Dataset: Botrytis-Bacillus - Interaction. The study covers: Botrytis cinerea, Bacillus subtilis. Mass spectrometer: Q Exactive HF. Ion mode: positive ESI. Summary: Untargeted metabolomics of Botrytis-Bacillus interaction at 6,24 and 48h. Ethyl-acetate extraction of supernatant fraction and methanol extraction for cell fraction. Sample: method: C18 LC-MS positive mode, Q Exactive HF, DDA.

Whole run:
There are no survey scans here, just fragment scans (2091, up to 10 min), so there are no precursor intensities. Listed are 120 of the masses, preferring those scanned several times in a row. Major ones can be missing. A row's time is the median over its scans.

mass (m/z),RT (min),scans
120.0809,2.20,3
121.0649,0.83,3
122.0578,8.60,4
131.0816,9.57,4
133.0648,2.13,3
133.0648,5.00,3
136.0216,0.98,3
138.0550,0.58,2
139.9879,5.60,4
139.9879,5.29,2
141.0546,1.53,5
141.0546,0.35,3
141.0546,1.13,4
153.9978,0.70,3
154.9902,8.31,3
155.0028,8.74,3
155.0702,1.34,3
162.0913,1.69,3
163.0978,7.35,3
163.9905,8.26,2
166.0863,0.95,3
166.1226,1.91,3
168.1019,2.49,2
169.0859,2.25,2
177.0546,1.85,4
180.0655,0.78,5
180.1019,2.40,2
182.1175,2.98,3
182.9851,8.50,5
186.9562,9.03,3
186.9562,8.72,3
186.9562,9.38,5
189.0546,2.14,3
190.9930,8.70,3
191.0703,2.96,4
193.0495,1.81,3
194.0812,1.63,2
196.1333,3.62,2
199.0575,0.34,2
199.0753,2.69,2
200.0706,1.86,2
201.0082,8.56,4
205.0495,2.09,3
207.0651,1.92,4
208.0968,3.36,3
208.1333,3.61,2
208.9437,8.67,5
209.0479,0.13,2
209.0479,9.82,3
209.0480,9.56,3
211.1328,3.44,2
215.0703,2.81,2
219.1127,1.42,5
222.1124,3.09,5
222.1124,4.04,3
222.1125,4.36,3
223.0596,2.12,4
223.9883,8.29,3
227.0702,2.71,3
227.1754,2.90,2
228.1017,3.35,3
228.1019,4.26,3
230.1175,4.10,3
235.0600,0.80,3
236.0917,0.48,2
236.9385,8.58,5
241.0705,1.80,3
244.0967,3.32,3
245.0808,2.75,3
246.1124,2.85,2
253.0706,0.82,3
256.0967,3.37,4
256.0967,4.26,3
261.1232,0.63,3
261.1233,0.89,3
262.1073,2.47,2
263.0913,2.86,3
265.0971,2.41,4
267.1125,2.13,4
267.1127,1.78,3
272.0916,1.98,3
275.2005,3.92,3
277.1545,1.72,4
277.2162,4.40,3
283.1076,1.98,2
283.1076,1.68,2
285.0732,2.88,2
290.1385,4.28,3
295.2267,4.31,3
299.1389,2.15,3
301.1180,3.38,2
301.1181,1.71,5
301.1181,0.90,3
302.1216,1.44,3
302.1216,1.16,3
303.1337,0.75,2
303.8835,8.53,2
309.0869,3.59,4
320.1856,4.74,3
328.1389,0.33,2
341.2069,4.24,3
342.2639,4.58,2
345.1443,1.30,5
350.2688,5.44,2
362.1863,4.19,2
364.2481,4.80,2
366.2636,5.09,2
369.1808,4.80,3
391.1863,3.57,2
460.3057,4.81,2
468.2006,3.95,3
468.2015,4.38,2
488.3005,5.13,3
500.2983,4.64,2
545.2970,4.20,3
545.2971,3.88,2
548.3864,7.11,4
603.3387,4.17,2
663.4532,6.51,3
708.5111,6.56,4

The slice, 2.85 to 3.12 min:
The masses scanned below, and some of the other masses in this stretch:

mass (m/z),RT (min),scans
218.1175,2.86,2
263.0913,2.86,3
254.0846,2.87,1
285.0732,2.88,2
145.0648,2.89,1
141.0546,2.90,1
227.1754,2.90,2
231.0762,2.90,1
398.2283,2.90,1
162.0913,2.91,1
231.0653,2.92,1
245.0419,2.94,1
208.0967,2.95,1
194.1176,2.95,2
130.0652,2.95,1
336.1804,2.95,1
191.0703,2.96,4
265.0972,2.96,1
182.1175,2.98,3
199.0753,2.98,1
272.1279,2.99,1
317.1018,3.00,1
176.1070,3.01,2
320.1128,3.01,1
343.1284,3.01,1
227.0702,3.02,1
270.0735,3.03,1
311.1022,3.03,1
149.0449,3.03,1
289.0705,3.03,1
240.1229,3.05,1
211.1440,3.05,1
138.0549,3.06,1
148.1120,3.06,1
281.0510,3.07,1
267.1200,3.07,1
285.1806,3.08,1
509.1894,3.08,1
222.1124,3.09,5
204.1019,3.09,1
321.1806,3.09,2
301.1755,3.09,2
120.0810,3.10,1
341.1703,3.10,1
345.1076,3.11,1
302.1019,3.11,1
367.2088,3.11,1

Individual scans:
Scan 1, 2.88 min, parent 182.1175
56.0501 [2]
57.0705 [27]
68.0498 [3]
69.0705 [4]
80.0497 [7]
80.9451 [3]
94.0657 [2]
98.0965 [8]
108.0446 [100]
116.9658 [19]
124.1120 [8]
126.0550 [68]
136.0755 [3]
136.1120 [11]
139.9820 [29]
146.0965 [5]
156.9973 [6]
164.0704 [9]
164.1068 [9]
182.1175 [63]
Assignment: C10H16NO2+; most likely C10H15NO2 as [M+H]+. No structure assigned. Estimated probability 0.86.
Candidates for C10H15NO2 [M+H]+, with the chance of each:
- Phlebopine A, CC(C)Cn1c(C=O)ccc1CO (0.14)
- CC(C)(C)n1c(C=O)ccc1CO (in silico) (0.03)
- something else (0.83)
Assigned peaks:
- 182.1175 = C10H16NO2+ precursor
- 164.1068 = C10H14NO+ (loss of H2O)
- 146.0965 = C10H12N+ (loss of 2 H2O)
- 136.1120 = C9H14N+ (loss of CH2O2)
- 126.0550 = C6H8NO2+ (loss of C4H8)
- 124.1120 = C8H14N+ (loss of C2H2O2)
- 108.0446 = C6H6NO+ (loss of C4H10O)
- 98.0965 = C6H12N+ (loss of C4H4O2)
- 80.0497 = C5H6N+
- 57.0705 = C4H9+

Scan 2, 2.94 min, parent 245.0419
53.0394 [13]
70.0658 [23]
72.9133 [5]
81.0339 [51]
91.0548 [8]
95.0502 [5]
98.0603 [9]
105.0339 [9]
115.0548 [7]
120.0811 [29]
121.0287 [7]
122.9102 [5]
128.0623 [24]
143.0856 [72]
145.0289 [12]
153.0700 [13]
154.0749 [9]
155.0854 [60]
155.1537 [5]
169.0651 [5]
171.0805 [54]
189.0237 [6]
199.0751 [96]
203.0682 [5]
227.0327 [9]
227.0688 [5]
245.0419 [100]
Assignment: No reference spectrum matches. No confident formula. Low-mass fragments fit 115.0548 C9H7+, 98.0603 C5H8NO+, 91.0548 C7H7+, 81.0339 C5H5O+.

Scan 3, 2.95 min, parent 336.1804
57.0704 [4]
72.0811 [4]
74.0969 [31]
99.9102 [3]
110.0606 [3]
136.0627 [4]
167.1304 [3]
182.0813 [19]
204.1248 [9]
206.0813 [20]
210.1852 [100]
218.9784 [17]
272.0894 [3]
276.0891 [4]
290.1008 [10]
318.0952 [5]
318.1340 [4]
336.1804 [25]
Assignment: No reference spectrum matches. Tentative formulas, best first: C18H26NO5+, score 0.80. If C18H26NO5+: fragment formulas: 206.0813 C11H12NO3+, 182.0813 C9H12NO3+, 74.0969 C4H12N+, 72.0811 C4H10N+.

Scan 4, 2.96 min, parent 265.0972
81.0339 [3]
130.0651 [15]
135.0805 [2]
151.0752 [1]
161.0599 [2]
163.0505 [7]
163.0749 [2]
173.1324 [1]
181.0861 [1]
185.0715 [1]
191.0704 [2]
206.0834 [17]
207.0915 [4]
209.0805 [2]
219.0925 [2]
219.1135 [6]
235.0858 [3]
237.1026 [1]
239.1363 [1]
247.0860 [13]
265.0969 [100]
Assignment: C16H13N2O2+; most likely C16H12N2O2 as [M+H]+. No structure assigned. Estimated probability 0.80.
Candidates for C16H12N2O2 [M+H]+, with the chance of each:
- Perlolyrine, OCc1ccc(-c2nccc3c2[nH]c2ccccc23)o1 (0.34)
- [2-(9H-pyrido[3,4-b]indol-1-yl)furan-3-yl]methanol, OCc1ccoc1-c1nccc2c1[nH]c1ccccc12 (0.05)
- something else (0.61)
Assigned peaks:
- 265.0969 = C16H13N2O2+ precursor
- 237.1026 = C15H13N2O+ (loss of CO)
- 219.0925 = C15H11N2+ (loss of CH2O2)
- 207.0915 = C14H11N2+ (loss of C2H2O2)
- 206.0834 = C14H10N2+•
- 185.0715 = C11H9N2O+ (loss of C5H4O)
- 163.0505 = C8H7N2O2+
- 161.0599 = C10H9O2+
- 130.0651 = C9H8N+
- 81.0339 = C5H5O+

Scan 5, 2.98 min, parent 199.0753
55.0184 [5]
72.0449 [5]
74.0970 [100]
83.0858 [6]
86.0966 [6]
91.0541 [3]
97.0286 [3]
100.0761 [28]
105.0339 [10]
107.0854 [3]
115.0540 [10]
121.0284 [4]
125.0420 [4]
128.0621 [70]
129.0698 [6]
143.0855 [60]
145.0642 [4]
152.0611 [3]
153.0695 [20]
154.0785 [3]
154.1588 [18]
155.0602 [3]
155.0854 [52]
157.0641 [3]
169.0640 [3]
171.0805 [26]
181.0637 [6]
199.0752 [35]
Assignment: Best ion formula, uncertain: C13H11O2+. Estimated probability 0.89.
Assigned peaks:
- 199.0752 = C13H11O2+ precursor
- 171.0805 = C12H11O+ (loss of CO)
- 155.0854 = C12H11+ (loss of CO2)
- 153.0695 = C12H9+ (loss of CH2O2)
- 145.0642 = C10H9O+ (loss of C3H2O)
- 143.0855 = C11H11+ (loss of C2O2)
- 129.0698 = C10H9+ (loss of C3H2O2)
- 128.0621 = C10H8+•
- 121.0284 = C7H5O2+ (loss of C6H6)
- 115.0540 = C9H7+ (loss of C4H4O2)
- 105.0339 = C7H5O+ (loss of C6H6O)
- 55.0184 = C3H3O+

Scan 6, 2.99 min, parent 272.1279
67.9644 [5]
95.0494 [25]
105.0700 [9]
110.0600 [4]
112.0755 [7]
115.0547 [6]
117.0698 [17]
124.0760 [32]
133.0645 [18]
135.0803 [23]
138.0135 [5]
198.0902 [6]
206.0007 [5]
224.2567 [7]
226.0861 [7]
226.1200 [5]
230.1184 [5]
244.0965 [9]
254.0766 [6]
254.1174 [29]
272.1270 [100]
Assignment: Ion formula C16H18NO3+; adduct and structure open. Estimated probability 0.99.
Assigned peaks:
- 272.1270 = C16H18NO3+ precursor
- 254.1174 = C16H16NO2+ (loss of H2O)
- 244.0965 = C14H14NO3+ (loss of C2H4)
- 230.1184 = C14H16NO2+ (loss of C2H2O)
- 226.0861 = C14H12NO2+ (loss of C2H6O)
- 135.0803 = C9H11O+
- 133.0645 = C9H9O+
- 124.0760 = C7H10NO+
- 117.0698 = C9H9+
- 115.0547 = C9H7+
- 112.0755 = C6H10NO+
- 110.0600 = C6H8NO+
- 105.0700 = C8H9+
- 95.0494 = C6H7O+

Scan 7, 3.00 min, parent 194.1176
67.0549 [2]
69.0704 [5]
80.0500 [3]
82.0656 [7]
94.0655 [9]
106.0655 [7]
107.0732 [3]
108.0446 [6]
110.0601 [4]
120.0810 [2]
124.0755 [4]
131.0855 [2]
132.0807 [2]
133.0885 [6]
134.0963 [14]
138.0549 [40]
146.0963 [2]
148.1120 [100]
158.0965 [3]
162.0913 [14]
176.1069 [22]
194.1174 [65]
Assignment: Ion formula C11H16NO2+; adduct and structure open. Estimated probability 1.00.
Assigned peaks:
- 194.1174 = C11H16NO2+ precursor
- 176.1069 = C11H14NO+ (loss of H2O)
- 162.0913 = C10H12NO+ (loss of CH4O)
- 148.1120 = C10H14N+ (loss of CH2O2)
- 138.0549 = C7H8NO2+ (loss of C4H8)
- 134.0963 = C9H12N+ (loss of C2H4O2)
- 124.0755 = C7H10NO+ (loss of C4H6O)
- 110.0601 = C6H8NO+ (loss of C5H8O)
- 108.0446 = C6H6NO+ (loss of C5H10O)
- 106.0655 = C7H8N+ (loss of C4H8O2)
- 94.0655 = C6H8N+
- 82.0656 = C5H8N+
- 69.0704 = C5H9+

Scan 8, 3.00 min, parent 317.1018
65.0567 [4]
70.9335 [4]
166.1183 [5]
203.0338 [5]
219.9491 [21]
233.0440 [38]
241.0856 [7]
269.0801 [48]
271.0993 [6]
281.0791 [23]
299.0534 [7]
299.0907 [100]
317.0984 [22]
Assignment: C17H17O6+; most likely C17H16O6 as [M+H]+. No structure assigned.

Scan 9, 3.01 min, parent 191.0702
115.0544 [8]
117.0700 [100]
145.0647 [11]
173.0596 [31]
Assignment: Ion formula C11H11O3+; adduct and structure open. Estimated probability 1.00.
Assigned peaks:
- 173.0596 = C11H9O2+ (loss of H2O)
- 145.0647 = C10H9O+ (loss of CH2O2)
- 117.0700 = C9H9+ (loss of C2H2O3)
- 115.0544 = C9H7+ (loss of C2H4O3)

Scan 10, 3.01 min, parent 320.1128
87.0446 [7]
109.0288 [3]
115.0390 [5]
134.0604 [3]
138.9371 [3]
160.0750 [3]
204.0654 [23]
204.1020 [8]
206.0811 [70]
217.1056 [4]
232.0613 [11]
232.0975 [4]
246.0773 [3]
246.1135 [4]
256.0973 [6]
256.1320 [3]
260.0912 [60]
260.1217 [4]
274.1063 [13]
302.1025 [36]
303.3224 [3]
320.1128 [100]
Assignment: C16H18NO6+; most likely C16H17NO6 as [M+H]+. No structure assigned. Estimated probability 0.99.
Assigned peaks:
- 320.1128 = C16H18NO6+ precursor
- 302.1025 = C16H16NO5+ (loss of H2O)
- 260.0912 = C14H14NO4+ (loss of C2H4O2)
- 256.0973 = C15H14NO3+ (loss of CH2O2 + H2O)
- 246.1135 = C14H16NO3+ (loss of C2H2O3)
- 246.0773 = C13H12NO4+ (loss of C3H6O2)
- 232.0975 = C13H14NO3+ (loss of C3H4O3)
- 232.0613 = C12H10NO4+ (loss of C4H8O2)
- 206.0811 = C11H12NO3+
- 204.1020 = C12H14NO2+
- 204.0654 = C11H10NO3+
- 160.0750 = C10H10NO+
- 134.0604 = C8H8NO+
- 115.0390 = C5H7O3+
- 109.0288 = C6H5O2+
- 87.0446 = C4H7O2+

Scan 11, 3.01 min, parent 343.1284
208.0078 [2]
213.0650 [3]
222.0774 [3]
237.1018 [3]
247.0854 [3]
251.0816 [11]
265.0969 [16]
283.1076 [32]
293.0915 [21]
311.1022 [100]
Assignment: C18H19N2O5+; most likely C18H18N2O5 as [M+H]+. No structure assigned. Estimated probability 0.89.
Assigned peaks:
- 311.1022 = C17H15N2O4+ (loss of CH4O)
- 283.1076 = C16H15N2O3+ (loss of C2H4O2)
- 265.0969 = C16H13N2O2+ (loss of C2H6O3)
- 251.0816 = C15H11N2O2+ (loss of C3H8O3)

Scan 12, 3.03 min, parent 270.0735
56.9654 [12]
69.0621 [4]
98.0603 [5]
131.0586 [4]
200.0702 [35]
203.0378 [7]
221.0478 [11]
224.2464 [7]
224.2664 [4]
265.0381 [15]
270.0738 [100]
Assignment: Best ion formula, uncertain: C13H13NNaO4+. Another ion of the same compound would help confirm this.

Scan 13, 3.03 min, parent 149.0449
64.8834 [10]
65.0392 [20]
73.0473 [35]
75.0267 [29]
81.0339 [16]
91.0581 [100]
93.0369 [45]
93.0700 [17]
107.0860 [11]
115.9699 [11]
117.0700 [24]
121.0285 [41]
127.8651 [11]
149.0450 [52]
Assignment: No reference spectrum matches. No confident formula. Low-mass fragments fit 81.0339 C5H5O+.

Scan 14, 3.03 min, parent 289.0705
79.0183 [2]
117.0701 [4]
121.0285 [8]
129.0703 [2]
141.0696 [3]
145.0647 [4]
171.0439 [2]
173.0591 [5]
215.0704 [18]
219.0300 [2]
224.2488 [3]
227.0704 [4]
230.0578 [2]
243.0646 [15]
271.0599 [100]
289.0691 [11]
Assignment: C15H13O6+; most likely C15H12O6 as [M+H]+. No structure assigned. Estimated probability 0.94.
Assigned peaks:
- 289.0691 = C15H13O6+ precursor
- 271.0599 = C15H11O5+ (loss of H2O)
- 227.0704 = C14H11O3+ (loss of CH2O3)
- 215.0704 = C13H11O3+ (loss of C2H2O3)
- 173.0591 = C11H9O2+
- 145.0647 = C10H9O+
- 121.0285 = C7H5O2+

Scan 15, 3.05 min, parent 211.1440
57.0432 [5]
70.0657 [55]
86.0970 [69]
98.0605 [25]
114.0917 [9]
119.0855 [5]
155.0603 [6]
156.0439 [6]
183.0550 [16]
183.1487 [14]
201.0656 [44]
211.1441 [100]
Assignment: C11H19N2O2+; most likely C11H18N2O2 as [M+H]+. No structure assigned. Estimated probability 0.93. Class: Carboxylic acids and derivatives.
Candidates, with the chance of each:
- Cyclo(proline-leucine), CC(C)CC1NC(=O)C2CCCN2C1=O as [M+H]+ (0.35)
- Pro-ile, CCC(C)C(NC(=O)C1CCCN1)C(=O)O as [M+H-H2O]+ (0.03)
- something else (0.62)
Assigned peaks:
- 211.1441 = C11H19N2O2+ precursor
- 183.1487 = C10H19N2O+ (loss of CO)
- 119.0855 = C9H11+ (loss of C2H8N2O2)
- 114.0917 = C6H12NO+ (loss of C5H7NO)
- 98.0605 = C5H8NO+
- 86.0970 = C5H12N+
- 70.0657 = C4H8N+

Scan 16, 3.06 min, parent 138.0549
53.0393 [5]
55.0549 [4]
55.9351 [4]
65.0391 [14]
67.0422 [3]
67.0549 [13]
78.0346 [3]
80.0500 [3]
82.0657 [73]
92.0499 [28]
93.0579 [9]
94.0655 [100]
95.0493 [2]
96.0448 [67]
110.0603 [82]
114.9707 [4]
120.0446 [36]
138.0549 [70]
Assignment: Ion formula C7H8NO2+; adduct and structure open. Estimated probability 1.00. Class: Pyridines and derivatives.
Assigned peaks:
- 138.0549 = C7H8NO2+ precursor
- 120.0446 = C7H6NO+ (loss of H2O)
- 110.0603 = C6H8NO+ (loss of CO)
- 96.0448 = C5H6NO+ (loss of C2H2O)
- 94.0655 = C6H8N+ (loss of CO2)
- 92.0499 = C6H6N+ (loss of CH2O2)
- 82.0657 = C5H8N+ (loss of C2O2)
- 67.0549 = C5H7+ (loss of C2HNO2)
- 65.0391 = C5H5+ (loss of C2H3NO2)
- 55.0549 = C4H7+ (loss of C3HNO2)
- 53.0393 = C4H5+ (loss of C3H3NO2)

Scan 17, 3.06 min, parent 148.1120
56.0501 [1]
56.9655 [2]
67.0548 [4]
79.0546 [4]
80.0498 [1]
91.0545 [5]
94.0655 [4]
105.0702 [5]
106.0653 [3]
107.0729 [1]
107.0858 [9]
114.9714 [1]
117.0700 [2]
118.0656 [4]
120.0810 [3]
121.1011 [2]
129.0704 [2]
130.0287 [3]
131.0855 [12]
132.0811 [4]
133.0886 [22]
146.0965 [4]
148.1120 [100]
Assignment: Ion formula C10H14N+; adduct and structure open. Estimated probability 1.00.
Assigned peaks:
- 148.1120 = C10H14N+ precursor
- 132.0811 = C9H10N+ (loss of CH4)
- 131.0855 = C10H11+ (loss of NH3)
- 121.1011 = C9H13+ (loss of HCN)
- 120.0810 = C8H10N+ (loss of C2H4)
- 118.0656 = C8H8N+ (loss of C2H6)
- 117.0700 = C9H9+ (loss of CH5N)
- 107.0858 = C8H11+ (loss of C2H3N)
- 106.0653 = C7H8N+ (loss of C3H6)
- 105.0702 = C8H9+ (loss of C2H5N)
- 94.0655 = C6H8N+ (loss of C4H6)
- 91.0545 = C7H7+ (loss of C3H7N)
- 80.0498 = C5H6N+ (loss of C5H8)
- 79.0546 = C6H7+ (loss of C4H7N)
- 67.0548 = C5H7+ (loss of C5H7N)
- 56.0501 = C3H6N+ (loss of C7H8)

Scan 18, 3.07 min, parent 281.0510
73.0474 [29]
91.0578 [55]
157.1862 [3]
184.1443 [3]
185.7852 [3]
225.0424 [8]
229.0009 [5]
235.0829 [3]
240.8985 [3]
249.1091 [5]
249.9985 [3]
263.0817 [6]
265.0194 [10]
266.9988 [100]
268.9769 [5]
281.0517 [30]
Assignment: Reads as siloxane background ion. Estimated probability 0.95.

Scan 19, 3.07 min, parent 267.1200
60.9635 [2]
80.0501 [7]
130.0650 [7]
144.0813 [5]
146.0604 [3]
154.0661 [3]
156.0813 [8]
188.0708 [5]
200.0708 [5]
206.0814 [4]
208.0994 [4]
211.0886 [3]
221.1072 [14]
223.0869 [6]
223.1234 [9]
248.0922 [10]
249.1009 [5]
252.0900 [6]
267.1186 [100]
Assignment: Reads as calcium adduct ion (CaC12H23N2S+). Estimated probability 0.52.

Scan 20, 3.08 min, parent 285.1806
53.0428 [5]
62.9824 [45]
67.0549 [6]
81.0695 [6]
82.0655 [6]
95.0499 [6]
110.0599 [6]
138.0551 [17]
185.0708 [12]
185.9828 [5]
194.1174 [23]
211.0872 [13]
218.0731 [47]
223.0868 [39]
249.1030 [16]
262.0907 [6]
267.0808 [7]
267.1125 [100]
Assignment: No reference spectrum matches. No confident formula. Neutral losses: C3H9NO2 to 194.1174. Low-mass fragments fit 138.0551 C7H8NO2+, 110.0599 C6H8NO+, 82.0655 C5H8N+.

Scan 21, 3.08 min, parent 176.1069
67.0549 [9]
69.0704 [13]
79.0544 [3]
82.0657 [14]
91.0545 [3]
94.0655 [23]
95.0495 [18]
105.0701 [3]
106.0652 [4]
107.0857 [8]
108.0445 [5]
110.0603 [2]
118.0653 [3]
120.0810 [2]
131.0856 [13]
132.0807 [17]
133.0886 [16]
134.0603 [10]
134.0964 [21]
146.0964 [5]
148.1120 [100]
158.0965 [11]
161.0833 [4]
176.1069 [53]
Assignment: Ion formula C11H14NO+; adduct and structure open. Estimated probability 0.99.
Assigned peaks:
- 176.1069 = C11H14NO+ precursor
- 158.0965 = C11H12N+ (loss of H2O)
- 148.1120 = C10H14N+ (loss of CO)
- 146.0964 = C10H12N+ (loss of CH2O)
- 134.0964 = C9H12N+ (loss of C2H2O)
- 134.0603 = C8H8NO+ (loss of C3H6)
- 132.0807 = C9H10N+ (loss of C2H4O)
- 131.0856 = C10H11+ (loss of CH3NO)
- 108.0445 = C6H6NO+ (loss of C5H8)
- 107.0857 = C8H11+ (loss of C3H3NO)
- 95.0495 = C6H7O+ (loss of C5H7N)
- 94.0655 = C6H8N+ (loss of C5H6O)
- 82.0657 = C5H8N+ (loss of C6H6O)
- 69.0704 = C5H9+
- 67.0549 = C5H7+

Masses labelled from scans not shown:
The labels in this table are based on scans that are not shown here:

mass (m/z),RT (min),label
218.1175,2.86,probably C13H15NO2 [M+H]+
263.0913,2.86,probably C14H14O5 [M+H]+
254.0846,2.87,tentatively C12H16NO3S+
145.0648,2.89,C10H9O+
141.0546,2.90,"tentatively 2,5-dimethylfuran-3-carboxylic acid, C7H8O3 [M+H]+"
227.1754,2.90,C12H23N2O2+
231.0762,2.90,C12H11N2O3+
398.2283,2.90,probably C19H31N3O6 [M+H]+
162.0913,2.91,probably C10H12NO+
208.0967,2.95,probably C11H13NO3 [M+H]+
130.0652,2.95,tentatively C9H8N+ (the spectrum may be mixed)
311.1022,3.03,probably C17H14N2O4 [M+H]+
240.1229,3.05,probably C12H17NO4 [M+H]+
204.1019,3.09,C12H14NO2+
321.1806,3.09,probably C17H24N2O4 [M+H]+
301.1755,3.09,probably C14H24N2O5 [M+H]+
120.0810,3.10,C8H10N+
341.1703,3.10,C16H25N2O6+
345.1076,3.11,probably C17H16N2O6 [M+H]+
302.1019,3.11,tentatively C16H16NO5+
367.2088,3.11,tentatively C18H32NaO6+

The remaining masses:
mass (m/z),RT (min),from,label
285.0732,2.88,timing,probably [M+Na]+ of the molecule that gives 263.0913 (C14H14O5)
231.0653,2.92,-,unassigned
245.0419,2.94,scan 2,unassigned
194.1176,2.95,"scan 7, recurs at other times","C11H16NO2+ (perhaps background, or a peak's tail)"
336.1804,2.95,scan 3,unassigned
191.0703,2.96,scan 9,C11H11O3+
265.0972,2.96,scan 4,probably C16H12N2O2 [M+H]+
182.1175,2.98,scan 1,probably C10H15NO2 [M+H]+
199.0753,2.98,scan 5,tentatively C13H11O2+
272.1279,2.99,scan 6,C16H18NO3+
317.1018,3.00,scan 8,probably C17H16O6 [M+H]+
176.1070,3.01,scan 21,C11H14NO+
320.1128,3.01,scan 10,probably C16H17NO6 [M+H]+
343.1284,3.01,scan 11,probably C18H18N2O5 [M+H]+
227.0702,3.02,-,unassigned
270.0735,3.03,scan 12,tentatively C13H13NNaO4+
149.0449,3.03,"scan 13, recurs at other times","unassigned (perhaps background, or a peak's tail)"
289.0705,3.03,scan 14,probably C15H12O6 [M+H]+
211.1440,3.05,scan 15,probably C11H18N2O2 [M+H]+
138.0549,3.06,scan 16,C7H8NO2+
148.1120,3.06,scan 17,C10H14N+
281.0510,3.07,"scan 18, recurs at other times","probably a siloxane background ion (perhaps background, or a peak's tail)"
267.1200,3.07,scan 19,probably a calcium adduct ion
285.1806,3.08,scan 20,unassigned
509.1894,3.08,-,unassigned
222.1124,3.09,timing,probably [M+H-H2O]+ of the molecule that gives 240.1229 (C12H17NO4)

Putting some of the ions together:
- At 2.86 min, 2 masses probably come from one molecule, C14H14O5: 263.0913 [M+H]+ and 285.0732 [M+Na]+.
- At 3.05 min, 2 masses probably come from one molecule, C12H17NO4: 240.1229 [M+H]+ and 222.1124 [M+H-H2O]+.